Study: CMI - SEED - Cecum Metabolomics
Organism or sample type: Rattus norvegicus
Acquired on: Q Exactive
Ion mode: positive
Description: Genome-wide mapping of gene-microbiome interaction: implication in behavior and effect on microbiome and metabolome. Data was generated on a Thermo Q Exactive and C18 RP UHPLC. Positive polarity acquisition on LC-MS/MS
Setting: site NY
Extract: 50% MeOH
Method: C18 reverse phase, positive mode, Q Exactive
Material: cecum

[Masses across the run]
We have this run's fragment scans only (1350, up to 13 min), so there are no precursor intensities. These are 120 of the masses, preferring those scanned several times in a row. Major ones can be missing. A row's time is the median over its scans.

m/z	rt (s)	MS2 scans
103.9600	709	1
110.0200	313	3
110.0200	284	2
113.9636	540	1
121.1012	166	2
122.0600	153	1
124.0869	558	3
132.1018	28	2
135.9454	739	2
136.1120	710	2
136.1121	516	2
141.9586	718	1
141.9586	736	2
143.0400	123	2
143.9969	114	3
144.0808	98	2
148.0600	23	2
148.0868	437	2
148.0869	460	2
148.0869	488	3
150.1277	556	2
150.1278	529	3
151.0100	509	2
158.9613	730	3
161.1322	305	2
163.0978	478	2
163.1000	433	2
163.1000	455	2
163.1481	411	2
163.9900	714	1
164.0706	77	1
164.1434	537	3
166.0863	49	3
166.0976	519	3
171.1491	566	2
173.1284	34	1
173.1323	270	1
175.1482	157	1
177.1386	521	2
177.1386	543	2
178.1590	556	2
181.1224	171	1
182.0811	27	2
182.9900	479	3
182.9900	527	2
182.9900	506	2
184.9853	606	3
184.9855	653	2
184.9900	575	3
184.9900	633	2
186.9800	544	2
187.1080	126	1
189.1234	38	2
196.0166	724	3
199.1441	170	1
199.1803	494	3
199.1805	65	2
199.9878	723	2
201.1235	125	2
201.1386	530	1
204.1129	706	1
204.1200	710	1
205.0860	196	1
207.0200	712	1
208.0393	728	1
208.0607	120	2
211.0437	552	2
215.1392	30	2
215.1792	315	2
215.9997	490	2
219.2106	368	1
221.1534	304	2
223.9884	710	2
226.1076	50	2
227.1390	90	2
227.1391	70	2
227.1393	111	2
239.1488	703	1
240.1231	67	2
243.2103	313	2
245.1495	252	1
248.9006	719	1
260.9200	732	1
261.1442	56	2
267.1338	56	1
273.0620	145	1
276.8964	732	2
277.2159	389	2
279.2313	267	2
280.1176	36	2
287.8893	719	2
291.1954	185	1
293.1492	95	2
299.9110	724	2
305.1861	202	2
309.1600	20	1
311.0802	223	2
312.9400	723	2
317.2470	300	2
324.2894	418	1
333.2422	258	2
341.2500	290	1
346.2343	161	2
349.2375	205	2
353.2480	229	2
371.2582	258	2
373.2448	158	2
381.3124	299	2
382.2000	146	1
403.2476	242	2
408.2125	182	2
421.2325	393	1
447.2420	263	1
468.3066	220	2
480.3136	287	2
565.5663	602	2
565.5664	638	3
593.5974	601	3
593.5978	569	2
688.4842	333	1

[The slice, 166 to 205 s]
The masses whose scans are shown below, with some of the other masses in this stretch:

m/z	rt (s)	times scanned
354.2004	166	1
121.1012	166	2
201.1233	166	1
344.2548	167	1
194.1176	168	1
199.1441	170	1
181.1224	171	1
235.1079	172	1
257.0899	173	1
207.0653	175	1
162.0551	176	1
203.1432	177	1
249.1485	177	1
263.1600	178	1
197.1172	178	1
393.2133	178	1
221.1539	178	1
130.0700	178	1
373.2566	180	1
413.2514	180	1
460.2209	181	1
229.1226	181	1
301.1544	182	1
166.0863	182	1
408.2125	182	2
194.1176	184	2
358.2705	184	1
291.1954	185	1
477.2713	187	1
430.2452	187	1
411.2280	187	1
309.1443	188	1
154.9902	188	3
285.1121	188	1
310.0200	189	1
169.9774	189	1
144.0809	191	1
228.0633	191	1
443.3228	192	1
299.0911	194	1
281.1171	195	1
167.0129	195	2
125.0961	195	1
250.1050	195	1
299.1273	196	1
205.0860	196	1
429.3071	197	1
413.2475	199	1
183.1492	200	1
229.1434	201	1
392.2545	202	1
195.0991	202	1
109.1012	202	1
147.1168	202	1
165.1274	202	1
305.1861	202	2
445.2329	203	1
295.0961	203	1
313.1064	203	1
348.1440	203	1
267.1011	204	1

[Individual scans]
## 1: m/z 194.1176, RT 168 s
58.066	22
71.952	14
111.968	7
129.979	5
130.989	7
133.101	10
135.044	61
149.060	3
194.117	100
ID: Ion C11H16NO2+, likely [M]+ of C11H16NO2; structure open.
Structure candidates for C11H16NO2 [M]+, most likely first: (4-carboxyphenyl)methyl-trimethylazanium, C[N+](C)(C)Cc1ccc(C(=O)O)cc1 0.48 | (3-carboxyphenyl)methyl-trimethylazanium, C[N+](C)(C)Cc1cccc(C(=O)O)c1 0.03 | not listed 0.49
Peaks: 58.066 C3H8N+ (C8H8O2 lost) | 133.101 C10H13+ (CH3NO2 lost) | 135.044 C8H7O2+ (C3H9N lost) | 149.060 C9H9O2+ (C2H7N lost) | 194.117 precursor

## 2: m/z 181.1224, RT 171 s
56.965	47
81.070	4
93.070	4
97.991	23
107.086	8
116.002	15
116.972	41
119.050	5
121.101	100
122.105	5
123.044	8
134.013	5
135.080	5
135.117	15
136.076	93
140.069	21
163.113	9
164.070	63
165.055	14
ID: Ion C11H17O2+, likely [M+H]+ of C11H16O2; structure open. Some main peaks are unassigned, so the spectrum may be mixed.

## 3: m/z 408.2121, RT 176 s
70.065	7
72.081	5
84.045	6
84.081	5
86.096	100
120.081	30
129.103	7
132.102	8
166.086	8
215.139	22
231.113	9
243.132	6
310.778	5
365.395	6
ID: [M+H]+ of C20H29N3O6; a weak lead is Ile-Glu-Phe, CCC(C)C(N)C(=O)NC(CCC(=O)O)C(=O)NC(Cc1ccccc1)C(=O)O or something close to it.
Structure candidates for C20H29N3O6 [M+H]+, most likely first: Ile-Glu-Phe, CCC(C)C(N)C(=O)NC(CCC(=O)O)C(=O)NC(Cc1ccccc1)C(=O)O 0.34 | Leu-Glu-Phe, CC(C)CC(N)C(=O)NC(CCC(=O)O)C(=O)NC(Cc1ccccc1)C(=O)O 0.09 | Glu-Ile-Phe, CCC(C)C(NC(=O)C(N)CCC(=O)O)C(=O)NC(Cc1ccccc1)C(=O)O 0.04 | not listed 0.53
Peaks: 70.065 C4H8N+ | 72.081 C4H10N+ | 84.045 C4H6NO+ | 84.081 C5H10N+ | 86.096 C5H12N+ | 120.081 C8H10N+ | 129.103 C6H13N2O+ | 132.102 C6H14NO2+ | 166.086 C9H12NO2+ | 215.139 C10H19N2O3+ (C10H11NO3 lost) | 231.113 C13H15N2O2+ (C7H15NO4 lost)

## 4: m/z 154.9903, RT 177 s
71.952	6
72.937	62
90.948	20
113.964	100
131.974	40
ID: Reads as inorganic or metal-containing ion.

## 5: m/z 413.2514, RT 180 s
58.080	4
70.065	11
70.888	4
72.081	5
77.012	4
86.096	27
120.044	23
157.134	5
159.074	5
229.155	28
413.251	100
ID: Small ions: 86.096 C5H12N+, 72.081 C4H10N+, 70.065 C4H8N+. Commonly read as 86.096 (leucine or isoleucine immonium), 70.065 (proline immonium), though other structures fit. No confident formula. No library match.

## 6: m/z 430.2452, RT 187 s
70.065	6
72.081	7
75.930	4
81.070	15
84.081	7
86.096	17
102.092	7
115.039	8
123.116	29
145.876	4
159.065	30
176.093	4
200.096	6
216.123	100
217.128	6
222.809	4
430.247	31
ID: Likely COC(=O)CCC(=O)OCCN1C(C)(C)CC(OC(=O)CCC(=O)OC)CC1(C)C (C21H35NO8, [M+H]+).
Structure candidates for C21H35NO8 [M+H]+, most likely first: COC(=O)CCC(=O)OCCN1C(C)(C)CC(OC(=O)CCC(=O)OC)CC1(C)C 0.76 | not listed 0.24
Peaks: 70.065 C4H8N+ | 72.081 C4H10N+ | 81.070 C6H9+ | 84.081 C5H10N+ tetrahydropyridinium (piperidine type) | 86.096 C5H12N+ | 102.092 C5H12NO+ | 115.039 C5H7O3+ (piece *C(=O)CCC(=O)OC) | 123.116 C9H15+ | 159.065 C7H11O4+ (piece *CCOC(=O)CCC(=O)OC) | 216.123 C10H18NO4+ | 430.247 precursor

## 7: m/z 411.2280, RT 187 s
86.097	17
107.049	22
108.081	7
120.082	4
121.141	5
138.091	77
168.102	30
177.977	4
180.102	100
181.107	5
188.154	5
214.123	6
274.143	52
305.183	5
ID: Ion C24H31N2O4+, likely [M+H]+ of C24H30N2O4; structure open.
Peaks: 86.097 C5H12N+ | 107.049 C7H7O+ | 108.081 C7H10N+ | 120.082 C8H10N+ | 138.091 C8H12NO+ | 168.102 C9H14NO2+ | 180.102 C10H14NO2+ | 214.123 C14H16NO+ (C10H15NO3 lost) | 274.143 C16H20NO3+ (C8H11NO lost)

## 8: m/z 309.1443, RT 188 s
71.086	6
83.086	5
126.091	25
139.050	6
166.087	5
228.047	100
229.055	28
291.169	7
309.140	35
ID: Composition C15H21N2O5+; not identified further. This scan alone may not settle the call. Some main peaks are unassigned, so the spectrum may be mixed.

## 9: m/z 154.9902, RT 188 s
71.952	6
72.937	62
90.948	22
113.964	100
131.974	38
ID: Reads as inorganic or metal-containing ion.

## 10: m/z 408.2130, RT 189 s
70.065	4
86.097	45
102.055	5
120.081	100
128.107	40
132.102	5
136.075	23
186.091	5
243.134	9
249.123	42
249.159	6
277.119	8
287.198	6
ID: Ion C20H30N3O6+, likely [M+H]+ of C20H29N3O6; structure open.
Peaks: 70.065 C4H8N+ | 86.097 C5H12N+ | 102.055 C4H8NO2+ | 120.081 C8H10N+ | 128.107 C7H14NO+ | 132.102 C6H14NO2+ | 136.075 C8H10NO+ | 186.091 C12H12NO+ | 243.134 C11H19N2O4+ (C9H11NO2 lost) | 249.123 C13H17N2O3+ (C7H13NO3 lost) | 249.159 C14H21N2O2+ (C6H9NO4 lost) | 277.119 C14H17N2O4+ (C6H13NO2 lost)

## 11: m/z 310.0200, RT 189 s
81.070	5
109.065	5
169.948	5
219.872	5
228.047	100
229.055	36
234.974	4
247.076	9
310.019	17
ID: Best ion formula, uncertain: C13H12NO4S2+.
Peaks: 109.065 C7H9O+ | 228.047 C13H10NOS+ (H2O3S lost) | 229.055 C13H11NOS+• | 310.019 precursor

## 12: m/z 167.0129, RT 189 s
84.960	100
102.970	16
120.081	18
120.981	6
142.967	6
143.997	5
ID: Likely calcium adduct ion: CaC5H7N2O2+.

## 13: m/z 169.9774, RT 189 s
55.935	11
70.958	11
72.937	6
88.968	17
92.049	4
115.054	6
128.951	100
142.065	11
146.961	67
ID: Reads as inorganic or metal-containing ion.

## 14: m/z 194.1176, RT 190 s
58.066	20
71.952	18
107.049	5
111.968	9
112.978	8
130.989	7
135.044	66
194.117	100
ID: Ion C11H16NO2+, likely [M]+ of C11H16NO2; structure open.
Structure candidates for C11H16NO2 [M]+, most likely first: (4-carboxyphenyl)methyl-trimethylazanium, C[N+](C)(C)Cc1ccc(C(=O)O)cc1 0.48 | (3-carboxyphenyl)methyl-trimethylazanium, C[N+](C)(C)Cc1cccc(C(=O)O)c1 0.03 | not listed 0.49
Peaks: 58.066 C3H8N+ (C8H8O2 lost) | 107.049 C7H7O+ (C4H9NO lost) | 135.044 C8H7O2+ (C3H9N lost) | 194.117 precursor

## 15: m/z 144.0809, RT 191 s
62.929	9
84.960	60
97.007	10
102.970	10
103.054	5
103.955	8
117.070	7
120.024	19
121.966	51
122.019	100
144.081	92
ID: Best ion formula, uncertain: C10H10N+. Another ion of the same compound would help confirm this. Some main peaks are unassigned, so the spectrum may be mixed.

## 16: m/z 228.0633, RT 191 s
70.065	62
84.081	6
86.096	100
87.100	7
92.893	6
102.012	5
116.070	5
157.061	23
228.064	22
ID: Composition C11H11NNaO3+; not identified further. Another ion of the same compound would help confirm this.

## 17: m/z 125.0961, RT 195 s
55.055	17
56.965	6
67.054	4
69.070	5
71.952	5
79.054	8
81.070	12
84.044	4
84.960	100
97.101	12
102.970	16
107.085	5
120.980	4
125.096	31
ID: Ion C8H13O+, likely [M+H]+ of C8H12O; structure open. Some main peaks are unassigned, so the spectrum may be mixed.

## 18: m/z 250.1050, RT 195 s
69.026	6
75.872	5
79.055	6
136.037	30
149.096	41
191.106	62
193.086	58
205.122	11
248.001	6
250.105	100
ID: Composition C11H17NNaO4+; not identified further. Another ion of the same compound would help confirm this.
Peaks: 79.055 C6H7+ (C5H10NNaO4 lost) | 136.037 C5H7NNaO2+ (C6H10O2 lost) | 149.096 C10H13O+ (CH4NNaO3 lost) | 193.086 C11H13O3+ | 250.105 precursor

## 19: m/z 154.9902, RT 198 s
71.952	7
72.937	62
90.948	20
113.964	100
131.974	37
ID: Reads as inorganic or metal-containing ion.

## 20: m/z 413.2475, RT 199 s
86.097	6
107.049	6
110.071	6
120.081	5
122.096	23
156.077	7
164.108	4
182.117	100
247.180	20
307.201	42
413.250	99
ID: Small ions: 156.077 C6H10N3O2+, 122.096 C8H12N+, 110.071 C5H8N3+, 107.049 C7H7O+, 86.097 C5H12N+. Ranked ion formulas (unconfirmed): C21H37N2O4S+, score 0.08. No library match.

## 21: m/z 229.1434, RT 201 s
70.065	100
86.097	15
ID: Small ions: 86.097 C5H12N+, 70.065 C4H8N+. Commonly read as 86.097 (leucine or isoleucine immonium), 70.065 (proline immonium), though other structures fit. No confident formula. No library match.

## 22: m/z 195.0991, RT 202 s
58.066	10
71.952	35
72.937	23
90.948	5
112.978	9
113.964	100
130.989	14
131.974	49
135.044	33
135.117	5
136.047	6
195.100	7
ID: Small ions: 58.066 C3H8N+. No confident formula. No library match.

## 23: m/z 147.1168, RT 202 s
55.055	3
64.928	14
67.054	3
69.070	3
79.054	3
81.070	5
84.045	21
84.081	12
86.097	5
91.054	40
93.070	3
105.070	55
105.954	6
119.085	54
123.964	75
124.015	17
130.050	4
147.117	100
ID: Precursor loses C2H4 to 119.085, C3H6 to 105.070, C4H8 to 91.054. Small ions: 119.085 C9H11+, 105.070 C8H9+, 91.054 C7H7+, 81.070 C6H9+. Commonly read as 91.054 (benzyl or tropylium), though other structures fit. No confident formula. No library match.

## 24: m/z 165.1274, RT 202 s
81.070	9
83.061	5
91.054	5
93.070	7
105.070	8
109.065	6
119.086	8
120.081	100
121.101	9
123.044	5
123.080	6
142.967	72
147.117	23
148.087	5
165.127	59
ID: Precursor loses H2O to 147.117. Small ions: 147.117 C11H15+, 123.080 C8H11O+, 121.101 C9H13+, 120.081 C8H10N+, 119.086 C9H11+, 109.065 C7H9O+, 105.070 C8H9+, 93.070 C7H9+, 91.054 C7H7+, 81.070 C6H9+. Commonly read as 120.081 (phenylalanine immonium), though other structures fit. No confident formula. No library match.

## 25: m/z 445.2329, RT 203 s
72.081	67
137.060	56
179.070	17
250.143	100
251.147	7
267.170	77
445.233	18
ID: Tentatively JBIR-94, COc1cc(CCC(=O)NCCCCNC(=O)CCc2ccc(O)c(OC)c2)ccc1O (C24H32N2O6, [M+H]+).
Structure candidates for C24H32N2O6 [M+H]+, most likely first: JBIR-94, COc1cc(CCC(=O)NCCCCNC(=O)CCc2ccc(O)c(OC)c2)ccc1O 0.70 | not listed 0.30
Peaks: 72.081 C4H10N+ | 137.060 C8H9O2+ | 179.070 C10H11O3+ | 250.143 C14H20NO3+ (C10H13NO3 lost) | 267.170 C14H23N2O3+ (C10H10O3 lost) | 445.233 precursor

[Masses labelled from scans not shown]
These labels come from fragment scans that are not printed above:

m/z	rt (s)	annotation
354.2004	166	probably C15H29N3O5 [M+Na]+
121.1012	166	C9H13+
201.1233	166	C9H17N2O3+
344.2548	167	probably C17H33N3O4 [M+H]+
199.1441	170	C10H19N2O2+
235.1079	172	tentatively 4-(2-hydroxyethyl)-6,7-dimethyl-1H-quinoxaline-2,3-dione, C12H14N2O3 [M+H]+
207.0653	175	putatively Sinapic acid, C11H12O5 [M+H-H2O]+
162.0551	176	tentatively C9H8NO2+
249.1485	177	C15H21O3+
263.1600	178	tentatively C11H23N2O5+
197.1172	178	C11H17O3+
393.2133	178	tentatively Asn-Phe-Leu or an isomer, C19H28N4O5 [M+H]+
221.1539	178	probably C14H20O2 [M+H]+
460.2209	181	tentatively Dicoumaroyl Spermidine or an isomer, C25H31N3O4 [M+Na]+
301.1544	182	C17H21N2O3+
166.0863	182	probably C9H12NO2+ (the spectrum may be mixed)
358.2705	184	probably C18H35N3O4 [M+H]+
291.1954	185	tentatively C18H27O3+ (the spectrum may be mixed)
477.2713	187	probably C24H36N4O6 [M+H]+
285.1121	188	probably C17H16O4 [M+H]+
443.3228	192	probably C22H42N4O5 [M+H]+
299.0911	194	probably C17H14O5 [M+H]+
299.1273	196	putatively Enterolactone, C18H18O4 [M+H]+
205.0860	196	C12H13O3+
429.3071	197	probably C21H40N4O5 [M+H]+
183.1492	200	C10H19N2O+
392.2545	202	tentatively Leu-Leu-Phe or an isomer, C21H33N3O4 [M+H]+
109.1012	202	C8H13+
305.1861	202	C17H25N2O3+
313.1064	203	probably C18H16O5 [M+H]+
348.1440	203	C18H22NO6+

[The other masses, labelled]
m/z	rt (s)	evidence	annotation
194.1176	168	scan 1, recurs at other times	probably C11H16NO2 [M]+ (perhaps background, or a peak's tail)
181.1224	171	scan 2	probably C11H16O2 [M+H]+ (the spectrum may be mixed)
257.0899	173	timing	probably [M+Na]+ of the molecule that gives 235.1079 (C12H14N2O3)
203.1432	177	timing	probably [M+H-H2O]+ of the molecule that gives 221.1539 (C14H20O2)
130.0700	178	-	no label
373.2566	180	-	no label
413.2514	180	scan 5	no label
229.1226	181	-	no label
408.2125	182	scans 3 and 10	tentatively Ile-Glu-Phe or an isomer, C20H29N3O6 [M+H]+
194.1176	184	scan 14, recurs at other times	probably C11H16NO2 [M]+ (perhaps background, or a peak's tail)
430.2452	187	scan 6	likely COC(=O)CCC(=O)OCCN1C(C)(C)CC(OC(=O)CCC(=O)OC)CC1(C)C, C21H35NO8 [M+H]+, usually a lab contaminant
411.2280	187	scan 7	probably C24H30N2O4 [M+H]+
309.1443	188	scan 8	probably C15H21N2O5+ (the spectrum may be mixed)
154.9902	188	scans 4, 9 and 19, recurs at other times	probably an inorganic or metal-containing ion (perhaps background, or a peak's tail)
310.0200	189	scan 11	tentatively C13H12NO4S2+
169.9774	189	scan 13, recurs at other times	probably an inorganic or metal-containing ion (perhaps background, or a peak's tail)
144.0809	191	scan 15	tentatively C10H10N+ (the spectrum may be mixed)
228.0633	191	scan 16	probably C11H11NNaO3+
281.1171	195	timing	probably [M+H-H2O]+ of the molecule that gives 299.1273 (putatively Enterolactone)
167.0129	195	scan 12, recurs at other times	probably a calcium adduct ion (perhaps background, or a peak's tail)
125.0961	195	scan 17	probably C8H12O [M+H]+ (the spectrum may be mixed)
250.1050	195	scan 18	probably C11H17NNaO4+
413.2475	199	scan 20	no label
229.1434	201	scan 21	no label
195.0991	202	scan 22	no label
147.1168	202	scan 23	no label
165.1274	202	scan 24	no label
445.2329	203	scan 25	tentatively JBIR-94, C24H32N2O6 [M+H]+
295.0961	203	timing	probably [M+H-H2O]+ of the molecule that gives 313.1064 (C18H16O5)
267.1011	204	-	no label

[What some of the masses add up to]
- At 172 s, 2 masses probably come from one molecule, tentatively 4-(2-hydroxyethyl)-6,7-dimethyl-1H-quinoxaline-2,3-dione (C12H14N2O3): 235.1079 [M+H]+ and 257.0899 [M+Na]+.
- At 178 s, 2 masses probably come from one molecule, C14H20O2: 221.1539 [M+H]+ and 203.1432 [M+H-H2O]+.
- At 196 s, 2 masses probably come from one molecule, putatively Enterolactone (C18H18O4): 299.1273 [M+H]+ and 281.1171 [M+H-H2O]+.
- At 203 s, 2 masses probably come from one molecule, C18H16O5: 313.1064 [M+H]+ and 295.0961 [M+H-H2O]+.